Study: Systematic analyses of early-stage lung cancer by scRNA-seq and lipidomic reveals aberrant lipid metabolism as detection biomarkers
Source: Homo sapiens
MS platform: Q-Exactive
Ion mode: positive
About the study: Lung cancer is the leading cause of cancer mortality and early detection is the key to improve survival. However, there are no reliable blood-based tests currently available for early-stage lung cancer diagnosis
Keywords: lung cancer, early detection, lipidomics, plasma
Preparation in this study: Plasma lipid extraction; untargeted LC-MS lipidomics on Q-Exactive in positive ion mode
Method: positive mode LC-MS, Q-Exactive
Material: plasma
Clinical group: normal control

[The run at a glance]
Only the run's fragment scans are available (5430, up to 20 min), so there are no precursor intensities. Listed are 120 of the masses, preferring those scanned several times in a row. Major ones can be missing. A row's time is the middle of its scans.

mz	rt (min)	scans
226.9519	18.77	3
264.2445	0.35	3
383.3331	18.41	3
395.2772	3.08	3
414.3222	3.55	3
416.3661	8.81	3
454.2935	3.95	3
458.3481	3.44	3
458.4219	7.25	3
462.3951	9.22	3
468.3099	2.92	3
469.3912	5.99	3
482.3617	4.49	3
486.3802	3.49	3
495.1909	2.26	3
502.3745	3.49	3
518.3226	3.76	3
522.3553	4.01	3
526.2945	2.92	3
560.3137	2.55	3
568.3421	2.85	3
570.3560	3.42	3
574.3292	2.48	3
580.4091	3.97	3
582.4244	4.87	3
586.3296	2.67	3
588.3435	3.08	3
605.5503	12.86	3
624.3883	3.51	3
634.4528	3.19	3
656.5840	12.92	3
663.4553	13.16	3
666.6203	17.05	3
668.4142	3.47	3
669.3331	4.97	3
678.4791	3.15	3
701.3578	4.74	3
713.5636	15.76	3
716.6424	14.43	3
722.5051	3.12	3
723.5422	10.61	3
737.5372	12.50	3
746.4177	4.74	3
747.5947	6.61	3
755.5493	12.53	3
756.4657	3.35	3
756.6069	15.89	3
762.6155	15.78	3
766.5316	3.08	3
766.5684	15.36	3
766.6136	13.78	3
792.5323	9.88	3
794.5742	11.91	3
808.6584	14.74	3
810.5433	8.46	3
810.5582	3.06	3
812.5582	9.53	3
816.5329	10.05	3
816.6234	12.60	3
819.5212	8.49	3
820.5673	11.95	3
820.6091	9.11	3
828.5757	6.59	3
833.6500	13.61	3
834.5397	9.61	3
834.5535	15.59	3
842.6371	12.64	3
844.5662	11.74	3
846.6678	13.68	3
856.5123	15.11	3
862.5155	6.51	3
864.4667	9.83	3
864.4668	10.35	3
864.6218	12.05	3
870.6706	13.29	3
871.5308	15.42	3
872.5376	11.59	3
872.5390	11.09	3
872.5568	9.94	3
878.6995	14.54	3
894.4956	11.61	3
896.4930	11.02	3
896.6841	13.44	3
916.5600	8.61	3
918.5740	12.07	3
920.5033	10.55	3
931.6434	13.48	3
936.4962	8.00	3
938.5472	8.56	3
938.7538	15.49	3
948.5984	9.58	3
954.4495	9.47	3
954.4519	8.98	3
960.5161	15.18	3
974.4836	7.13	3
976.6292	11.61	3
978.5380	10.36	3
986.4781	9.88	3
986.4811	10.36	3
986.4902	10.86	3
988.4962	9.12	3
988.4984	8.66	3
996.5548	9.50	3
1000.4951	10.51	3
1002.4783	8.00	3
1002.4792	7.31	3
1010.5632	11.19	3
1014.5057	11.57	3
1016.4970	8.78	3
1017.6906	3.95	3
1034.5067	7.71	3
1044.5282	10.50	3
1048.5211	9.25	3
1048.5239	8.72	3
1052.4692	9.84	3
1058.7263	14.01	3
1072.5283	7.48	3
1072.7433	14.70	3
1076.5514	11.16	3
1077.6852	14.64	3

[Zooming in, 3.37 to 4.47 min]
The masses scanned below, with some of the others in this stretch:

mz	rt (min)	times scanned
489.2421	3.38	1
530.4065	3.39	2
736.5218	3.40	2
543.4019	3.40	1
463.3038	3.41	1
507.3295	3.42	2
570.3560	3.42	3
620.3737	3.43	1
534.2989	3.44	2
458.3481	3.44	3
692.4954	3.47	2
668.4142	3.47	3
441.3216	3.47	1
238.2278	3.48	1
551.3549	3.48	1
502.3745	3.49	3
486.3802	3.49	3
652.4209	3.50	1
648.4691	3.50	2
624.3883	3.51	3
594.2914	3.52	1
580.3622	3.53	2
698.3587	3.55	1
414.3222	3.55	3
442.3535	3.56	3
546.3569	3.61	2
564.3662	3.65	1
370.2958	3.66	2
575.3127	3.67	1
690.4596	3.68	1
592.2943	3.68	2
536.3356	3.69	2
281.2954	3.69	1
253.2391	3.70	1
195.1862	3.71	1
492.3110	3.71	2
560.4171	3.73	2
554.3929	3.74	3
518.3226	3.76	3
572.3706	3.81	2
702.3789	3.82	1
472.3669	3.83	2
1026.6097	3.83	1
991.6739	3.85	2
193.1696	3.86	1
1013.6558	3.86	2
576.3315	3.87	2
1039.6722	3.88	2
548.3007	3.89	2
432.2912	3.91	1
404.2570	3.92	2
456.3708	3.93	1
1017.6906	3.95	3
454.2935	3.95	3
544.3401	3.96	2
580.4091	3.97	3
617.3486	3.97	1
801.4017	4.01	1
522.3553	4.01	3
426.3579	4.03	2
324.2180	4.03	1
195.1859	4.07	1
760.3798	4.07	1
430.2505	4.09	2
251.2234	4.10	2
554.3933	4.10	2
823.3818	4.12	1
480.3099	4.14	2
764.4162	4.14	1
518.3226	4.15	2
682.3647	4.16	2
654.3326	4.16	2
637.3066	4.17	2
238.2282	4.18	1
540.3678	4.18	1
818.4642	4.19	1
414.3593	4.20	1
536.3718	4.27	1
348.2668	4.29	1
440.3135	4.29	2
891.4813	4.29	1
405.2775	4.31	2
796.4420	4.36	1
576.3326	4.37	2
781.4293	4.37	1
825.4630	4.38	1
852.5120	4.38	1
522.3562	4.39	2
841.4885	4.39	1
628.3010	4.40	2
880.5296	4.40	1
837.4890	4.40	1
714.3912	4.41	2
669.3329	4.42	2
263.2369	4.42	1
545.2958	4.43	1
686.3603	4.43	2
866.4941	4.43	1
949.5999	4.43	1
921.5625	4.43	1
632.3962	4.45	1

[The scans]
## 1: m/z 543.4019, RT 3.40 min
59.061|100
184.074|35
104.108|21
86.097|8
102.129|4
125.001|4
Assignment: Fragments with one fitting formula: 104.108 C5H14NO+, 86.097 C5H12N+, 59.061 C2H7N2+. Possible markers: 104.108 (choline).

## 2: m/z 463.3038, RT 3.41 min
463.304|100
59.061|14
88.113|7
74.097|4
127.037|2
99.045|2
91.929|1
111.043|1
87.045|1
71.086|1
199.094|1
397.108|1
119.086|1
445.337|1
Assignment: The ion is C25H44NaO6+. This ion alone may not settle the call.

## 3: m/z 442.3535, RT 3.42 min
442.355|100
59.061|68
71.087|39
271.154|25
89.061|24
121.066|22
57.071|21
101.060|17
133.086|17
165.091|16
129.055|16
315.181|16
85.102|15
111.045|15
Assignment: The ion is C25H48NO5+. This scan alone may not settle the call.
Peak assignments:
m/z 442.355 C25H48NO5+ precursor
m/z 165.091 C10H13O2+
m/z 129.055 C6H9O3+
m/z 121.066 C8H9O+
m/z 111.045 C6H7O2+
m/z 101.060 C5H9O2+
m/z 85.102 C6H13+
m/z 71.087 C5H11+
m/z 57.071 C4H9+

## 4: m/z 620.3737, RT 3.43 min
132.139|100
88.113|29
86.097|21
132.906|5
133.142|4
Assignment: Fragments with one fitting formula: 132.139 C7H18NO+, 88.113 C5H14N+, 86.097 C5H12N+.

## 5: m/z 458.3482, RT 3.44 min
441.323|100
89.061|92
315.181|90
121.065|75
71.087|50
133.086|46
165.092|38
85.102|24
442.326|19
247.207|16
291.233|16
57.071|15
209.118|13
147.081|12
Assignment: [M+NH4]+ of C25H44O6; a weak lead is CCCCCCC(C)(C)c1ccc(OCCOCCOCCOCCOCCO)cc1 or something close to it. Likely class: Benzene and substituted derivatives.
Structure candidates for C25H44O6 [M+NH4]+, most likely first:
CCCCCCC(C)(C)c1ccc(OCCOCCOCCOCCOCCO)cc1, p=0.40
CCCCCCCCCc1ccc(OCCOCCOCCOCCOCCO)cc1, p=0.12
CCC(C)CCC(CC)c1ccc(OCCOCCOCCOCCOCCO)cc1, p=0.03
not listed, p=0.45
Peak assignments:
m/z 441.323 C25H45O6+ (NH3 lost)
m/z 315.181 C16H27O6+
m/z 247.207 C17H27O+
m/z 209.118 C12H17O3+
m/z 165.092 C10H13O2+
m/z 147.081 C10H11O+
m/z 121.065 C8H9O+
m/z 85.102 C6H13+
m/z 71.087 C5H11+
m/z 57.071 C4H9+

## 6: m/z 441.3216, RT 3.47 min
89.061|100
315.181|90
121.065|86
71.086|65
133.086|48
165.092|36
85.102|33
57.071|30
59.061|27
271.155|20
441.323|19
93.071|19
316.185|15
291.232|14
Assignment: Comes out with scan 5, and the two masses fit one molecule, C25H44O6, as [M+NH4]+ there and [M+H]+ here. [M+H]+ of C25H44O6; a weak lead is CCCCCCC(C)(C)c1ccc(OCCOCCOCCOCCOCCO)cc1 or something close to it. Likely class: Benzene and substituted derivatives.
Structure candidates for C25H44O6 [M+H]+, most likely first:
CCCCCCC(C)(C)c1ccc(OCCOCCOCCOCCOCCO)cc1, p=0.19
CCCCCCCCCc1ccc(OCCOCCOCCOCCOCCO)cc1, p=0.13
not listed, p=0.68
Peak assignments:
m/z 441.323 C25H45O6+ precursor
m/z 315.181 C16H27O6+
m/z 291.232 C19H31O2+
m/z 271.155 C14H23O5+
m/z 165.092 C10H13O2+
m/z 121.065 C8H9O+
m/z 93.071 C7H9+
m/z 85.102 C6H13+
m/z 71.086 C5H11+
m/z 57.071 C4H9+

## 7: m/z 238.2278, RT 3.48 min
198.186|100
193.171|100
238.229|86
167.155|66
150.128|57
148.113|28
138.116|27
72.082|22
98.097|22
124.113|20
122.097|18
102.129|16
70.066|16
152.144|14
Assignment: Ion formula probably C14H28N3+. This spectrum alone may not be enough to confirm it.
Peak assignments:
m/z 238.229 C14H28N3+ precursor
m/z 193.171 C12H21N2+ (C2H7N lost)
m/z 167.155 C10H19N2+ (C4H9N lost)
m/z 152.144 C10H18N+ (C4H10N2 lost)
m/z 150.128 C10H16N+ (C4H12N2 lost)
m/z 124.113 C8H14N+
m/z 122.097 C8H12N+
m/z 102.129 C6H16N+
m/z 98.097 C6H12N+
m/z 72.082 C4H10N+
m/z 70.066 C4H8N+

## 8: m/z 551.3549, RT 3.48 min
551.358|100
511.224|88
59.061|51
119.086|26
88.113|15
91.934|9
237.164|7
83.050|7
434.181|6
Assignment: The ion is C29H52NaO8+. This ion alone may not settle the call. Much of the strong signal is not assigned to this ion.

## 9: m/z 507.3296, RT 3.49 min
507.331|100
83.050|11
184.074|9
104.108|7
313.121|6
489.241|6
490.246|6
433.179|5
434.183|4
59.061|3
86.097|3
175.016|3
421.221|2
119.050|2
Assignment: Fragments with one fitting formula: 104.108 C5H14NO+, 86.097 C5H12N+, 59.061 C2H7N2+. Possible markers: 104.108 (choline).

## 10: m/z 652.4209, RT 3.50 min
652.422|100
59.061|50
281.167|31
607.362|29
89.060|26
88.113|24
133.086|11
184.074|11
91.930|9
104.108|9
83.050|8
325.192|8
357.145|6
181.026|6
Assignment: Fragments with one fitting formula: 104.108 C5H14NO+, 89.060 C4H9O2+, 88.113 C5H14N+, 59.061 C2H7N2+. Possible markers: 104.108 (choline), 89.060 (polyethylene glycol unit).

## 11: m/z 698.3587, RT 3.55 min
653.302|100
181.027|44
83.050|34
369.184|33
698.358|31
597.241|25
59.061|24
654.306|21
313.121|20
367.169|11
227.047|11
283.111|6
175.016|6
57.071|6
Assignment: Losses from the precursor: C2H7N to 653.302. Fragments with one fitting formula: 59.061 C2H7N2+, 57.071 C4H9+.

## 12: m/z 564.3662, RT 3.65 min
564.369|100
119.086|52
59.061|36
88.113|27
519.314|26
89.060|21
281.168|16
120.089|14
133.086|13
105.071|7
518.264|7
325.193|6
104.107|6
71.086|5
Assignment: Losses from the precursor: C2H7N to 519.314. Fragments with one fitting formula: 119.086 C9H11+, 105.071 C8H9+, 104.107 C5H14NO+, 89.060 C4H9O2+, 88.113 C5H14N+, 71.086 C5H11+, 59.061 C2H7N2+. Possible markers: 89.060 (polyethylene glycol unit).

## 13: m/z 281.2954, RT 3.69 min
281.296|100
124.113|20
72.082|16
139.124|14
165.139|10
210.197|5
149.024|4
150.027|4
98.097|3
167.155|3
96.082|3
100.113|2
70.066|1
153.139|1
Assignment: Formula candidates: C18H37N2+ 0.42. Fragments with one fitting formula: 124.113 C8H14N+, 100.113 C6H14N+, 98.097 C6H12N+, 96.082 C6H10N+, 72.082 C4H10N+, 70.066 C4H8N+.

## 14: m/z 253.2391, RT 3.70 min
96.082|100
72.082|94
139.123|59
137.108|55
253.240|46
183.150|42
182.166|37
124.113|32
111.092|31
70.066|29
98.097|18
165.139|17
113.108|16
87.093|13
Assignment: Ion formula probably C14H29N4+. This ion alone may not settle the call.
Peak assignments:
m/z 253.240 C14H29N4+ precursor
m/z 182.166 C10H20N3+ (C4H9N lost)
m/z 165.139 C10H17N2+ (C4H12N2 lost)
m/z 139.123 C8H15N2+
m/z 137.108 C8H13N2+
m/z 124.113 C8H14N+
m/z 113.108 C6H13N2+
m/z 111.092 C6H11N2+
m/z 98.097 C6H12N+
m/z 96.082 C6H10N+
m/z 87.093 C4H11N2+
m/z 72.082 C4H10N+
m/z 70.066 C4H8N+

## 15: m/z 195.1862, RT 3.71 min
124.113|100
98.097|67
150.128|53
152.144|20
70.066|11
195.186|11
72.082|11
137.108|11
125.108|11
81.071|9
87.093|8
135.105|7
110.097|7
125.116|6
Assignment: The ion is C12H23N2+.
Peak assignments:
m/z 195.186 C12H23N2+ precursor
m/z 152.144 C10H18N+ (C2H5N lost)
m/z 150.128 C10H16N+ (C2H7N lost)
m/z 137.108 C8H13N2+ (C4H10 lost)
m/z 125.108 C7H13N2+ (C5H10 lost)
m/z 124.113 C8H14N+ (C4H9N lost)
m/z 110.097 C7H12N+ (C5H11N lost)
m/z 98.097 C6H12N+ (C6H11N lost)
m/z 87.093 C4H11N2+
m/z 81.071 C6H9+
m/z 72.082 C4H10N+
m/z 70.066 C4H8N+

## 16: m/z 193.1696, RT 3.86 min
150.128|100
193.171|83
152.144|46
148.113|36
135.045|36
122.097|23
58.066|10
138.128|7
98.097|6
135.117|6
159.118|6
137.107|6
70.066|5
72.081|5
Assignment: Ion formula probably C12H21N2+.
Peak assignments:
m/z 193.171 C12H21N2+ precursor
m/z 152.144 C10H18N+ (C2H3N lost)
m/z 150.128 C10H16N+ (C2H5N lost)
m/z 148.113 C10H14N+ (C2H7N lost)
m/z 138.128 C9H16N+ (C3H5N lost)
m/z 137.107 C8H13N2+ (C4H8 lost)
m/z 135.117 C10H15+ (C2H6N2 lost)
m/z 122.097 C8H12N+ (C4H9N lost)
m/z 98.097 C6H12N+ (C6H9N lost)
m/z 72.081 C4H10N+
m/z 70.066 C4H8N+
m/z 58.066 C3H8N+

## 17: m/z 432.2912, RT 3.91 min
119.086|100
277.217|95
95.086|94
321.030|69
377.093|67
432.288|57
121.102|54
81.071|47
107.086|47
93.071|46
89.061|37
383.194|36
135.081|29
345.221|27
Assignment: Formula candidates: C29H38NO2+ 0.23. Fragments with one fitting formula: 121.102 C9H13+, 119.086 C9H11+, 107.086 C8H11+, 95.086 C7H11+, 93.071 C7H9+, 89.061 C4H9O2+, 81.071 C6H9+. Possible markers: 89.061 (polyethylene glycol unit).

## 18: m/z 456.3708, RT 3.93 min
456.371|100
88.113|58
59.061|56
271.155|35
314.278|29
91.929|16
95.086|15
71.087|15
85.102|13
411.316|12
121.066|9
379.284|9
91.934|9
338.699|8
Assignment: Losses from the precursor: C2H7N to 411.316. Fragments with one fitting formula: 95.086 C7H11+, 88.113 C5H14N+, 85.102 C6H13+, 71.087 C5H11+, 59.061 C2H7N2+.

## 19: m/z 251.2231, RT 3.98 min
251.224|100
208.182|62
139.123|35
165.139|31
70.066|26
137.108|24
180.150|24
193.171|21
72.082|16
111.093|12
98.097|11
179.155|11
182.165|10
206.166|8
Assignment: Ion formula probably C14H27N4+.
Peak assignments:
m/z 251.224 C14H27N4+ precursor
m/z 208.182 C12H22N3+ (C2H5N lost)
m/z 206.166 C12H20N3+ (C2H7N lost)
m/z 193.171 C12H21N2+ (C2H6N2 lost)
m/z 182.165 C10H20N3+ (C4H7N lost)
m/z 180.150 C10H18N3+ (C4H9N lost)
m/z 179.155 C11H19N2+ (C3H8N2 lost)
m/z 165.139 C10H17N2+ (C4H10N2 lost)
m/z 139.123 C8H15N2+
m/z 137.108 C8H13N2+
m/z 111.093 C6H11N2+
m/z 98.097 C6H12N+
m/z 72.082 C4H10N+
m/z 70.066 C4H8N+

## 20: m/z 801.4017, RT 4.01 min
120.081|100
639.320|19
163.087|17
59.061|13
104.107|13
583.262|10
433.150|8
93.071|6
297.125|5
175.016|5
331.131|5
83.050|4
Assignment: Fragments with one fitting formula: 120.081 C8H10N+, 104.107 C5H14NO+, 93.071 C7H9+, 59.061 C2H7N2+. Possible markers: 120.081 (phenylalanine immonium).

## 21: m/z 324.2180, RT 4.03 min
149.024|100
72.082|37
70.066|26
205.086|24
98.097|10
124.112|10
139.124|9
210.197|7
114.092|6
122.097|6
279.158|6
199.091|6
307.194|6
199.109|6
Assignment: The ion is C18H30NO4+. Likely class: Benzene and substituted derivatives.
Peak assignments:
m/z 307.194 C18H27O4+ (NH3 lost)
m/z 149.024 C8H5O3+

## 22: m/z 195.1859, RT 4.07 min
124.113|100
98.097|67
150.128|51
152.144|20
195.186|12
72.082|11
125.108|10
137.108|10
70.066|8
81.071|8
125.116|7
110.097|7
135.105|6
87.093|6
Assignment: The ion is C12H23N2+.
Peak assignments:
m/z 195.186 C12H23N2+ precursor
m/z 152.144 C10H18N+ (C2H5N lost)
m/z 150.128 C10H16N+ (C2H7N lost)
m/z 137.108 C8H13N2+ (C4H10 lost)
m/z 125.108 C7H13N2+ (C5H10 lost)
m/z 124.113 C8H14N+ (C4H9N lost)
m/z 110.097 C7H12N+ (C5H11N lost)
m/z 98.097 C6H12N+ (C6H11N lost)
m/z 87.093 C4H11N2+
m/z 81.071 C6H9+
m/z 72.082 C4H10N+
m/z 70.066 C4H8N+

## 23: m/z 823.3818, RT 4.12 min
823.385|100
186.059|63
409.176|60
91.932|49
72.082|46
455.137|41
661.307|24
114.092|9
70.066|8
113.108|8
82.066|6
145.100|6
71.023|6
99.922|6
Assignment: Fragments with one fitting formula: 113.108 C6H13N2+, 82.066 C5H8N+, 72.082 C4H10N+, 71.023 C2H3N2O+, 70.066 C4H8N+.

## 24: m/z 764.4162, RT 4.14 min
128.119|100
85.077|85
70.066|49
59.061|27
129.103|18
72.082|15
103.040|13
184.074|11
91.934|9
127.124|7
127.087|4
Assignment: Fragments with one fitting formula: 127.124 C7H15N2+, 103.040 C4H7O3+, 85.077 C4H9N2+, 72.082 C4H10N+, 70.066 C4H8N+, 59.061 C2H7N2+. Possible markers: 70.066 (proline immonium).

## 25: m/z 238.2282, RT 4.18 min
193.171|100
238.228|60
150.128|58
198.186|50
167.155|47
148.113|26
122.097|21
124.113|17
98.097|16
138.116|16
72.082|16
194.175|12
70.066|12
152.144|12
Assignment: Ion formula probably C14H28N3+. This spectrum alone may not be enough to confirm it.
Peak assignments:
m/z 238.228 C14H28N3+ precursor
m/z 193.171 C12H21N2+ (C2H7N lost)
m/z 167.155 C10H19N2+ (C4H9N lost)
m/z 152.144 C10H18N+ (C4H10N2 lost)
m/z 150.128 C10H16N+ (C4H12N2 lost)
m/z 124.113 C8H14N+
m/z 122.097 C8H12N+
m/z 98.097 C6H12N+
m/z 72.082 C4H10N+
m/z 70.066 C4H8N+

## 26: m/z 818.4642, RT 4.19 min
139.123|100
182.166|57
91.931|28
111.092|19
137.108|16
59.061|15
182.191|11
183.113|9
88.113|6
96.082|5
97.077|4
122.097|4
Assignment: Fragments with one fitting formula: 111.092 C6H11N2+, 96.082 C6H10N+, 88.113 C5H14N+, 59.061 C2H7N2+.

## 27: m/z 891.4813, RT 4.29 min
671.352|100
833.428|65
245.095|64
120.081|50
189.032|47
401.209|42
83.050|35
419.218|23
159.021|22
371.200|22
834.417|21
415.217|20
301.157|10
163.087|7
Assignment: Fragments with one fitting formula: 120.081 C8H10N+. Possible markers: 120.081 (phenylalanine immonium).

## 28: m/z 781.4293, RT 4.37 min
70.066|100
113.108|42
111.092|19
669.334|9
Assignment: Fragments with one fitting formula: 113.108 C6H13N2+, 111.092 C6H11N2+, 70.066 C4H8N+. Possible markers: 70.066 (proline immonium).

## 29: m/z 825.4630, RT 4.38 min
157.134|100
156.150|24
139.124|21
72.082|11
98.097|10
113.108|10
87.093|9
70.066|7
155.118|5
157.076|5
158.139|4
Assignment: Fragments with one fitting formula: 156.150 C8H18N3+, 113.108 C6H13N2+, 98.097 C6H12N+, 87.093 C4H11N2+, 72.082 C4H10N+, 70.066 C4H8N+.

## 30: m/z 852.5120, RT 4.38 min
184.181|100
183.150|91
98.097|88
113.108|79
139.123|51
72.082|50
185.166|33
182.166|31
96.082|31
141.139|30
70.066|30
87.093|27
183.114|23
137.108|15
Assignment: Fragments with one fitting formula: 141.139 C8H17N2+, 137.108 C8H13N2+, 113.108 C6H13N2+, 98.097 C6H12N+, 96.082 C6H10N+, 87.093 C4H11N2+, 72.082 C4H10N+, 70.066 C4H8N+. Possible markers: 70.066 (proline immonium).

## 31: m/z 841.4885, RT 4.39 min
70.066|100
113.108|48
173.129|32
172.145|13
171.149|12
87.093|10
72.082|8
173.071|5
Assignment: Fragments with one fitting formula: 172.145 C8H18N3O+, 113.108 C6H13N2+, 87.093 C4H11N2+, 72.082 C4H10N+, 70.066 C4H8N+. Possible markers: 70.066 (proline immonium).

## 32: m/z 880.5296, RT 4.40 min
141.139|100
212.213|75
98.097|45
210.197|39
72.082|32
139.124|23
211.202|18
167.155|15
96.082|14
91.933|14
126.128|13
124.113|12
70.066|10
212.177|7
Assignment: Fragments with one fitting formula: 167.155 C10H19N2+, 141.139 C8H17N2+, 139.124 C8H15N2+, 126.128 C8H16N+, 124.113 C8H14N+, 98.097 C6H12N+, 96.082 C6H10N+, 72.082 C4H10N+, 70.066 C4H8N+.

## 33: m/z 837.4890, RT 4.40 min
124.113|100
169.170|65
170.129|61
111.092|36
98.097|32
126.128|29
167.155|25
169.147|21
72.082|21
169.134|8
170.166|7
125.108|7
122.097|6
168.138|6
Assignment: Fragments with one fitting formula: 169.170 C10H21N2+, 126.128 C8H16N+, 124.113 C8H14N+, 111.092 C6H11N2+, 98.097 C6H12N+, 72.082 C4H10N+.

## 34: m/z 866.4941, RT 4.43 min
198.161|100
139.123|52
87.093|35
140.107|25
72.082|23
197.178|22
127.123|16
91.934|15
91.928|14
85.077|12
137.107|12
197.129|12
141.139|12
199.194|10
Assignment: Fragments with one fitting formula: 141.139 C8H17N2+, 127.123 C7H15N2+, 87.093 C4H11N2+, 85.077 C4H9N2+, 72.082 C4H10N+.

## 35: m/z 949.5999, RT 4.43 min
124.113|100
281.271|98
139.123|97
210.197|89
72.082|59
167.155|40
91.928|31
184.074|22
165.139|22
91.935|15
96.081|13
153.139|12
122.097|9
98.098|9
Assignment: Fragments with one fitting formula: 153.139 C9H17N2+, 124.113 C8H14N+, 98.098 C6H12N+, 96.081 C6H10N+, 72.082 C4H10N+.

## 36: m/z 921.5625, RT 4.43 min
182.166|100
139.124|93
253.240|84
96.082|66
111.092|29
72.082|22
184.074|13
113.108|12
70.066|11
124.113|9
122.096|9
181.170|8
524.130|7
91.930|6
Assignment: Fragments with one fitting formula: 124.113 C8H14N+, 113.108 C6H13N2+, 111.092 C6H11N2+, 96.082 C6H10N+, 72.082 C4H10N+, 70.066 C4H8N+.

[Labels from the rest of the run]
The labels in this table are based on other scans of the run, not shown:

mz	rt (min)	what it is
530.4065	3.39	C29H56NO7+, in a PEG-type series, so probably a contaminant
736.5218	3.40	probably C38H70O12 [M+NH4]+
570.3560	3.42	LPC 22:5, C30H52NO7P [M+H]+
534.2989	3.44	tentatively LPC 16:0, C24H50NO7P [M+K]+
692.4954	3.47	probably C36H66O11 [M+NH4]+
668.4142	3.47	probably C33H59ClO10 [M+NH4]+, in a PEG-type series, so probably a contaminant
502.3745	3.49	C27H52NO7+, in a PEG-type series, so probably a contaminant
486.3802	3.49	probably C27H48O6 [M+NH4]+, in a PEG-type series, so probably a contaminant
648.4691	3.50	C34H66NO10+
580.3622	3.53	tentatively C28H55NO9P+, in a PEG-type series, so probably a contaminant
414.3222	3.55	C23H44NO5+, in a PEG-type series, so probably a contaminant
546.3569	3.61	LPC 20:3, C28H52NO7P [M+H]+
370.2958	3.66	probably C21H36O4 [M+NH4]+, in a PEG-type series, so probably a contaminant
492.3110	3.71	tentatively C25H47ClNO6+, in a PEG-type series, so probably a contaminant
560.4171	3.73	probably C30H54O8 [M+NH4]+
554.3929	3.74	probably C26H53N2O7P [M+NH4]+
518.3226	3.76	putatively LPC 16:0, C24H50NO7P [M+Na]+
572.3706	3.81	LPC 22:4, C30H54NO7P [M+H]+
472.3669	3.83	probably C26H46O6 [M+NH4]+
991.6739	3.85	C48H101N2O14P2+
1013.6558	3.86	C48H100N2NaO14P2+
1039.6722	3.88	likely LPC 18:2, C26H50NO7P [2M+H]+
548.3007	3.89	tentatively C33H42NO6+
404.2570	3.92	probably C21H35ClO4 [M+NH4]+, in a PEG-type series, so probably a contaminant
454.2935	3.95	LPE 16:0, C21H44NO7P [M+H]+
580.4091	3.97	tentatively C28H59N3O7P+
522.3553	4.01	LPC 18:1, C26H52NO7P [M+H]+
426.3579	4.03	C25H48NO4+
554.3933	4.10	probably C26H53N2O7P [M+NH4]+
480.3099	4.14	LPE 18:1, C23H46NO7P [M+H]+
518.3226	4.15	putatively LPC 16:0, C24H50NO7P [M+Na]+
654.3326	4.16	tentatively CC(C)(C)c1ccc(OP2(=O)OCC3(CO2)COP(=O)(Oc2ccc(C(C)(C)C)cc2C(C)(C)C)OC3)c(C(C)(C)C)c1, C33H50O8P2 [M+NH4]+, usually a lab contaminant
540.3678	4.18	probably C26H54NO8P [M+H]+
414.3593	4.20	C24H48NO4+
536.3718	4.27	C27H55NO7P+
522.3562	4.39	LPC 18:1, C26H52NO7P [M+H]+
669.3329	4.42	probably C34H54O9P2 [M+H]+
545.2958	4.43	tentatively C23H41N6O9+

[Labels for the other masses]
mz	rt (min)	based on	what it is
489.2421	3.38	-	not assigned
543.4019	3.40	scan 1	not assigned
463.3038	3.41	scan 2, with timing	probably [M+Na]+ of the molecule that gives 441.3216 (tentatively CCCCCCC(C)(C)c1ccc(OCCOCCOCCOCCOCCO)cc1 or an isomer), usually a lab contaminant
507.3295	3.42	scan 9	not assigned
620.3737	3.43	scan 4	not assigned
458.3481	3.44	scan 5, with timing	probably [M+NH4]+ of the molecule that gives 441.3216 (tentatively CCCCCCC(C)(C)c1ccc(OCCOCCOCCOCCOCCO)cc1 or an isomer), usually a lab contaminant
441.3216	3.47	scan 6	tentatively CCCCCCC(C)(C)c1ccc(OCCOCCOCCOCCOCCO)cc1 or an isomer, C25H44O6 [M+H]+, usually a lab contaminant
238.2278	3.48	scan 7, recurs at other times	tentatively C14H28N3+ (perhaps background, or a peak's tail)
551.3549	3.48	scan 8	probably C29H52NaO8+ (the spectrum may be mixed)
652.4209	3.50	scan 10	not assigned
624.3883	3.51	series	probably an ethoxylated polymer, in a series 44.026 Da apart in neutral mass
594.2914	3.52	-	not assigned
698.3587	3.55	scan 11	not assigned
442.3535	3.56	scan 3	probably C25H48NO5+, in a PEG-type series, so probably a contaminant
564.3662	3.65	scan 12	not assigned
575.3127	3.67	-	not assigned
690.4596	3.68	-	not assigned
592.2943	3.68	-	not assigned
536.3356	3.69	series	probably an ethoxylated polymer, in a series 44.026 Da apart in neutral mass
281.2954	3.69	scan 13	not assigned
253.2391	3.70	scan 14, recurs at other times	tentatively C14H29N4+ (perhaps background, or a peak's tail)
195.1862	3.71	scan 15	C12H23N2+
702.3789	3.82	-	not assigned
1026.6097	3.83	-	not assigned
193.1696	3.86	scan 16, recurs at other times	tentatively C12H21N2+ (perhaps background, or a peak's tail)
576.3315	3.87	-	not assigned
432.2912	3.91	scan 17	not assigned
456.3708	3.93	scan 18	not assigned
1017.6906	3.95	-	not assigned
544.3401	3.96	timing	probably [M+Na]+ of the molecule that gives 522.3553 (LPC 18:1)
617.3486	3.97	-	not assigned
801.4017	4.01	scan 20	not assigned
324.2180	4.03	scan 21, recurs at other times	C18H30NO4+ (perhaps background, or a peak's tail)
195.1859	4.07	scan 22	C12H23N2+
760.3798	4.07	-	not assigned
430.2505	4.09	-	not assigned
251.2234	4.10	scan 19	tentatively C14H27N4+
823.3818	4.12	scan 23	not assigned
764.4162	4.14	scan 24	not assigned
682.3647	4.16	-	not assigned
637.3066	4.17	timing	probably [M+H]+ of the molecule that gives 654.3326 (C33H50O8P2), usually a lab contaminant
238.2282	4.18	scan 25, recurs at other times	tentatively C14H28N3+ (perhaps background, or a peak's tail)
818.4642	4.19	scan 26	not assigned
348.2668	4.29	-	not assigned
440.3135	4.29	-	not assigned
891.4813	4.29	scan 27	not assigned
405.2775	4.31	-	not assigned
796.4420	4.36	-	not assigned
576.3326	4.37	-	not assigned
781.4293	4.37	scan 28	not assigned
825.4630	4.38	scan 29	not assigned
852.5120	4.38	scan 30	not assigned
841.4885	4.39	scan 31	not assigned
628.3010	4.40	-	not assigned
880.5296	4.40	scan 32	not assigned
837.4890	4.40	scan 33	not assigned
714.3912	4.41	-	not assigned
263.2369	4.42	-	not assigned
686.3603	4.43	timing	probably [M+NH4]+ of the molecule that gives 669.3329 (C34H54O9P2)
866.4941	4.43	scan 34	not assigned
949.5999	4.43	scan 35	not assigned
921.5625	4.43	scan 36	not assigned
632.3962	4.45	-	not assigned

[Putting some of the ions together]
- At 3.47 min, 3 masses probably come from one molecule, tentatively CCCCCCC(C)(C)c1ccc(OCCOCCOCCOCCOCCO)cc1 or an isomer (C25H44O6), usually a lab contaminant: 441.3216 [M+H]+, 463.3038 [M+Na]+ and 458.3481 [M+NH4]+.
- At 4.01 min, 2 masses probably come from one molecule, LPC 18:1 (C26H52NO7P): 522.3553 [M+H]+ and 544.3401 [M+Na]+.
- At 4.16 min, 2 masses probably come from one molecule, tentatively CC(C)(C)c1ccc(OP2(=O)OCC3(CO2)COP(=O)(Oc2ccc(C(C)(C)C)cc2C(C)(C)C)OC3)c(C(C)(C)C)c1 (C33H50O8P2), usually a lab contaminant: 654.3326 [M+NH4]+ and 637.3066 [M+H]+.
- At 4.42 min, 2 masses probably come from one molecule, C34H54O9P2: 669.3329 [M+H]+ and 686.3603 [M+NH4]+.